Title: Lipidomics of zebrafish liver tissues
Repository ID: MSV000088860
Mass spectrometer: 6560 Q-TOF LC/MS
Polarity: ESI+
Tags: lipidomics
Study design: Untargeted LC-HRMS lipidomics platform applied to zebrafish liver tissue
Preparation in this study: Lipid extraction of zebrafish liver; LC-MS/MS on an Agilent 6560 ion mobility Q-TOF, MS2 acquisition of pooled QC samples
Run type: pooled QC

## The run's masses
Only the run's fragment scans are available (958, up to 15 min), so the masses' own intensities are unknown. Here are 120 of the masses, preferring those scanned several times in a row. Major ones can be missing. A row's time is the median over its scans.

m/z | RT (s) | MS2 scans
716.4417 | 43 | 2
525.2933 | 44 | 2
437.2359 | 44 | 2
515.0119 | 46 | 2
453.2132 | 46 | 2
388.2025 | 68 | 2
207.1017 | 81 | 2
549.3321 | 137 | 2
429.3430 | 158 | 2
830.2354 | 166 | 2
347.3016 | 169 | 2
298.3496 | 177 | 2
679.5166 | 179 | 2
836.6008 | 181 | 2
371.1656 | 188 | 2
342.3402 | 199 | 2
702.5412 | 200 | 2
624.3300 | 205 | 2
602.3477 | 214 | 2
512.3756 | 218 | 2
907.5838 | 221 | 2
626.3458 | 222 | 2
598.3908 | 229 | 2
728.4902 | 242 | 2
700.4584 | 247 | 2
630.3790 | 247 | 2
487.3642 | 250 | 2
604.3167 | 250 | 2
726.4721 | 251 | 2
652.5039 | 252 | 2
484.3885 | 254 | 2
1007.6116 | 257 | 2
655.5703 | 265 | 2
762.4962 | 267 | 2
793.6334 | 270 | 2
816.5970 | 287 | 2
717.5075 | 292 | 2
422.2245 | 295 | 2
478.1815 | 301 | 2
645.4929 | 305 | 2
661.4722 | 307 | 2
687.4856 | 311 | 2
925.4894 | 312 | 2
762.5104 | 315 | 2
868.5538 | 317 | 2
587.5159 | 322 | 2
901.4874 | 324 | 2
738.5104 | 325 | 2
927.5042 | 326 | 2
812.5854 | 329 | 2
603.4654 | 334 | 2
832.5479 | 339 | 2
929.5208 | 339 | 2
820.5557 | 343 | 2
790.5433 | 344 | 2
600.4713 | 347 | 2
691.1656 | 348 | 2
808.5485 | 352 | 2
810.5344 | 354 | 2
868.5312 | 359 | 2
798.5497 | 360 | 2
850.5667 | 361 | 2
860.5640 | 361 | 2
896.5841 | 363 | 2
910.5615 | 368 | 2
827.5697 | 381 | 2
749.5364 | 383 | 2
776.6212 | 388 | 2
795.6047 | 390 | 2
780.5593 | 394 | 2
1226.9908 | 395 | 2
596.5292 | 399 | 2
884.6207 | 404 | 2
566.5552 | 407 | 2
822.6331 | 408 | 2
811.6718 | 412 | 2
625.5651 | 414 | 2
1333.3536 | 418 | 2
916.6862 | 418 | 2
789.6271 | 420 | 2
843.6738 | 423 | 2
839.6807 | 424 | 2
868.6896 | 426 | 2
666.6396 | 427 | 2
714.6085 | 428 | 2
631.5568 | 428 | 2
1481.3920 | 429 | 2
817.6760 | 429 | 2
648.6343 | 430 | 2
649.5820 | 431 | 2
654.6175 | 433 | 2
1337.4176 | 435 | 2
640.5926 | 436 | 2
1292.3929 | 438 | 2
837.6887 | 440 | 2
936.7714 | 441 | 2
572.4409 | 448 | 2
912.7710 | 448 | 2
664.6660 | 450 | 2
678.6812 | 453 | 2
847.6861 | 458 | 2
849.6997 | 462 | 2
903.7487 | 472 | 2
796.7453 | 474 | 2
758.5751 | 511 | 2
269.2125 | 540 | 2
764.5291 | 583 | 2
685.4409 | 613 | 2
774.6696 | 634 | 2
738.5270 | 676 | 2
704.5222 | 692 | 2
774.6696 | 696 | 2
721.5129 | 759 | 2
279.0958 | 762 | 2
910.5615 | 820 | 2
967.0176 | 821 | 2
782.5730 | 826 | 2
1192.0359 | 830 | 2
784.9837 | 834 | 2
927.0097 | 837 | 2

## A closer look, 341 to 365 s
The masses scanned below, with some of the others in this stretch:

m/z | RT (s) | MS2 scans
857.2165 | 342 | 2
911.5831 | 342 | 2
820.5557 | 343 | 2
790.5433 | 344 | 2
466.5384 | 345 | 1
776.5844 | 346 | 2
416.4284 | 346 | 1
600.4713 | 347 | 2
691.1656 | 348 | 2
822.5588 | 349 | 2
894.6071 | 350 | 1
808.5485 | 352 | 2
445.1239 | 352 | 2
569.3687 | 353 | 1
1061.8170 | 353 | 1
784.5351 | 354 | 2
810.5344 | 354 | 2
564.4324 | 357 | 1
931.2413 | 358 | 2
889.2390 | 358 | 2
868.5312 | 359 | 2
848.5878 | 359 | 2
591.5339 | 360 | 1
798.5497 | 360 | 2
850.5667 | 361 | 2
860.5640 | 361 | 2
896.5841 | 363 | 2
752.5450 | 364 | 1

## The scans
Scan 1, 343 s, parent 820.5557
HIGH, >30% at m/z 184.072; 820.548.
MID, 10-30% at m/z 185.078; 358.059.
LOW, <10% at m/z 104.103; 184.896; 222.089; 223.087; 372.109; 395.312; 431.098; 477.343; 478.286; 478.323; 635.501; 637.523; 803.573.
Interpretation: Probably PC 38:7;O, C46H78NO9P, as [M+H]+.

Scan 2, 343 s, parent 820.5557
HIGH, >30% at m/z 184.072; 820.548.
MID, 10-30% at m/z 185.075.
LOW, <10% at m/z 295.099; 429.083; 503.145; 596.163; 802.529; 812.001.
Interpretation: C46H79NO9P+; most likely C46H78NO9P as [M+H]+. No structure assigned.

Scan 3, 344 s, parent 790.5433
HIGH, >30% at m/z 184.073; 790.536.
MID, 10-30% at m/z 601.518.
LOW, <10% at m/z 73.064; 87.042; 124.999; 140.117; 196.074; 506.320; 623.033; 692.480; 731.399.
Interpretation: Ion formula C45H77NO8P+; adduct and structure open. Class: Glycerophospholipids.

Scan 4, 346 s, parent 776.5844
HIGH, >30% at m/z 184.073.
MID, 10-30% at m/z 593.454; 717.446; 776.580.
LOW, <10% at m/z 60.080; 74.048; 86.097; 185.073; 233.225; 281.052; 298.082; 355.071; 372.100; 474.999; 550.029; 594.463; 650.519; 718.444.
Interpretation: Tentatively the lipid PC 34:1;O (C42H82NO9P, [M+H]+).

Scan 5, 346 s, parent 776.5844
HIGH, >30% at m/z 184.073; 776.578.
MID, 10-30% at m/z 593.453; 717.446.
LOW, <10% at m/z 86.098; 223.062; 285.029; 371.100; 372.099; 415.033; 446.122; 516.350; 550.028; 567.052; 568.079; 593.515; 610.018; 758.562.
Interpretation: Tentatively the lipid PC 34:1;O (C42H82NO9P, [M+H]+).

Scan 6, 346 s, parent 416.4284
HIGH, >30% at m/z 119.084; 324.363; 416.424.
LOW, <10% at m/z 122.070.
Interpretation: Tentative composition C29H54N+. A better scan would help confirm this.
Chance of each structure:
- benzyl-icosyl-dimethylazanium, CCCCCCCCCCCCCCCCCCCC[N+](C)(C)Cc1ccccc1 as [M]+: 0.07
- N-benzyldocosan-1-amine, CCCCCCCCCCCCCCCCCCCCCCNCc1ccccc1 as [M+H]+: 0.05
- N-benzyl-20-methylhenicosan-1-amine, CC(C)CCCCCCCCCCCCCCCCCCCNCc1ccccc1 as [M+H]+: 0.04
- something else: 0.84

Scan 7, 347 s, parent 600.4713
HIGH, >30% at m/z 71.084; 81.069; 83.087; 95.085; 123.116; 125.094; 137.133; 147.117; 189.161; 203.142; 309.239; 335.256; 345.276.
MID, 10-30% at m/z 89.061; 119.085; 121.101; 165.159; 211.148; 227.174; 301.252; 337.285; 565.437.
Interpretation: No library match. No formula scored well. Small ions: 147.117 C11H15+, 123.116 C9H15+, 119.085 C9H11+, 95.085 C7H11+, 81.069 C6H9+.

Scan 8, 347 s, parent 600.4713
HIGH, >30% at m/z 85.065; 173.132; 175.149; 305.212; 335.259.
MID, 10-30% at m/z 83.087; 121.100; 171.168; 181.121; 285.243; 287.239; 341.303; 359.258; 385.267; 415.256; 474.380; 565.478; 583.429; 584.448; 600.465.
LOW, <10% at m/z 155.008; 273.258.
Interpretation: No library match. No formula scored well. Small ions: 173.132 C13H17+, 85.065 C5H9O+.

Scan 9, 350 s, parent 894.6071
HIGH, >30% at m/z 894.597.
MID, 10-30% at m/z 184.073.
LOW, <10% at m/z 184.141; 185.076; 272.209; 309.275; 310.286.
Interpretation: The ion is best explained as C53H85NO8P+.

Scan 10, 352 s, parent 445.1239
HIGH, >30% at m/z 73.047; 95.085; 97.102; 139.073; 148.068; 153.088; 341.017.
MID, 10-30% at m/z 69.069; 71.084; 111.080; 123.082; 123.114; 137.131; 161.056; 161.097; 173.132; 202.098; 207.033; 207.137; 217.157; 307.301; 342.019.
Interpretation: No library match. No formula scored well. Small ions: 173.132 C13H17+, 97.102 C7H13+, 95.085 C7H11+, 69.069 C5H9+.

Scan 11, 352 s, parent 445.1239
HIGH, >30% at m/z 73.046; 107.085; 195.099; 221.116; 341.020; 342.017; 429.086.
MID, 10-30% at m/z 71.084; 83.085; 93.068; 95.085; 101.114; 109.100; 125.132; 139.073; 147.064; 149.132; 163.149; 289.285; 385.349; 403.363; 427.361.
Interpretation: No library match. No formula scored well. Small ions: 149.132 C11H17+, 125.132 C9H17+, 107.085 C8H11+, 95.085 C7H11+, 71.084 C5H11+.

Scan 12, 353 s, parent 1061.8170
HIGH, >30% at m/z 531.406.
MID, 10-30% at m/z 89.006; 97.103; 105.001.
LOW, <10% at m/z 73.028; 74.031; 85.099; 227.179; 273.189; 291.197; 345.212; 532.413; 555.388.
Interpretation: Tentative composition C60H117O10S2+. Some main peaks are unassigned, so the spectrum may be mixed.

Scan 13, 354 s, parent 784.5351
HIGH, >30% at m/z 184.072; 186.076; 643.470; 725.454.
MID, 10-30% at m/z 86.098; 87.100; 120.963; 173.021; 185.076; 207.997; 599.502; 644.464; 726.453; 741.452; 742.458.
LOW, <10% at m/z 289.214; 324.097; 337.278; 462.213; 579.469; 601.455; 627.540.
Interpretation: Tentative composition C44H76NNaO7P+. A better scan would help confirm this.

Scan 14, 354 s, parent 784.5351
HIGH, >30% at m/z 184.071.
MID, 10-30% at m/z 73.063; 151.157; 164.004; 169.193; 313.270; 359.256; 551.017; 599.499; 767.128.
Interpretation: Tentative composition C46H75NO7P+.

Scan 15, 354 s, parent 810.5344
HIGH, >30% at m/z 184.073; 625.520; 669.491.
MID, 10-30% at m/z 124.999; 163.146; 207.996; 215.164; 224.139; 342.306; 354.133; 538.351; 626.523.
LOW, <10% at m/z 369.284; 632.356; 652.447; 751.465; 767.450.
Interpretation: phosphatidylserine; PS 38:5; C44H76NO10P; [M+H]+.

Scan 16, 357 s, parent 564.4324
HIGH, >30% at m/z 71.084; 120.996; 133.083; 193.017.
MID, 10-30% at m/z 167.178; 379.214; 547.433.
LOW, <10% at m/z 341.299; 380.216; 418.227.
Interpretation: C30H62NO6S+; most likely C30H58O6S as [M+NH4]+. No structure assigned. A better scan would help confirm this.
Chance of each structure for C30H58O6S [M+NH4]+:
- Propanoic acid, 3,3'-sulfonylbis-, didodecyl ester, CCCCCCCCCCCCOC(=O)CCS(=O)(=O)CCC(=O)OCCCCCCCCCCCC: 0.37
- something else: 0.63

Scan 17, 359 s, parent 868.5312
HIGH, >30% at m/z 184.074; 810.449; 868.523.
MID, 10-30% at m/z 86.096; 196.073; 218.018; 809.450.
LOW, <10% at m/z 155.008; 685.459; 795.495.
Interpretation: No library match. No formula scored well. Losses from the precursor: C3H9N to 809.450. Small ions: 86.096 C5H12N+.

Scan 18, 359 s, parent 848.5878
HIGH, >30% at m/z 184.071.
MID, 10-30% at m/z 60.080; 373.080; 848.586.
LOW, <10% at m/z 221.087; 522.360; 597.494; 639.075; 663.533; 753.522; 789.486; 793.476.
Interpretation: Tentative composition C48H83NO9P+. A better scan would help confirm this.

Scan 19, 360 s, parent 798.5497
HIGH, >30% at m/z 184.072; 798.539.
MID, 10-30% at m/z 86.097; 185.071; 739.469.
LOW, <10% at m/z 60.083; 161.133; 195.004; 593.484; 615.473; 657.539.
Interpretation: Tentative composition C45H78NNaO7P+. This ion alone may not settle the call.

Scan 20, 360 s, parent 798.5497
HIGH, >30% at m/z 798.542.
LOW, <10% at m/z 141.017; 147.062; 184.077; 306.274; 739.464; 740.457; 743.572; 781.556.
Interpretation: Tentative composition C45H78NNaO7P+. This ion alone may not settle the call.

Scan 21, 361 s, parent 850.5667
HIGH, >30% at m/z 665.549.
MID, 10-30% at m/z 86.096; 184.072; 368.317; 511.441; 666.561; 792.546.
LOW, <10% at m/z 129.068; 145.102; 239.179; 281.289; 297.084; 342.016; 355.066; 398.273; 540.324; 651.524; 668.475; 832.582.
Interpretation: [M+H]+ of PS 41:6, C47H80NO10P (rule-based lipid annotation).

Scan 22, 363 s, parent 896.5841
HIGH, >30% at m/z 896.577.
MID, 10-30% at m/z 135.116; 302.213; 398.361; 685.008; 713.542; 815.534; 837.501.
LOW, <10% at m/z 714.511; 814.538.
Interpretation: Probably PC 42:8;O, C50H84NO9P, as [M+Na]+. A better scan would help confirm this.

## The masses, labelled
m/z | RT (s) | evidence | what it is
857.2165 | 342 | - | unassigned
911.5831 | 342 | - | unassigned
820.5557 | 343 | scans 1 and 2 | likely PC 38:7;O, C46H78NO9P [M+H]+
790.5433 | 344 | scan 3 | C45H77NO8P+
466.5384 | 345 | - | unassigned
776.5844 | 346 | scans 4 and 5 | tentatively PC 34:1;O, C42H82NO9P [M+H]+
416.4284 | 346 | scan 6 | tentatively C29H54N+
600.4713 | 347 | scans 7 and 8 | unassigned
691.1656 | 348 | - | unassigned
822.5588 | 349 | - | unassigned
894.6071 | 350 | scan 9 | C53H85NO8P+
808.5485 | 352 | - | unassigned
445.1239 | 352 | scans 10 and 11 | unassigned
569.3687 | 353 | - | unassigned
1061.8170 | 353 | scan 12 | tentatively C60H117O10S2+ (the spectrum may be mixed)
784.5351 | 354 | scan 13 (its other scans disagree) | tentatively C44H76NNaO7P+
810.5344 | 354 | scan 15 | PS 38:5, C44H76NO10P [M+H]+
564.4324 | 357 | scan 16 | probably C30H58O6S [M+NH4]+
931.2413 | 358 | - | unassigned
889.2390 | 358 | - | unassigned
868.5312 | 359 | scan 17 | unassigned
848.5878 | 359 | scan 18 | tentatively C48H83NO9P+
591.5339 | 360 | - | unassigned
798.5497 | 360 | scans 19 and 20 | tentatively C45H78NNaO7P+
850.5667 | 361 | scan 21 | PS 41:6, C47H80NO10P [M+H]+
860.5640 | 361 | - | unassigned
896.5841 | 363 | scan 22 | likely PC 42:8;O, C50H84NO9P [M+Na]+
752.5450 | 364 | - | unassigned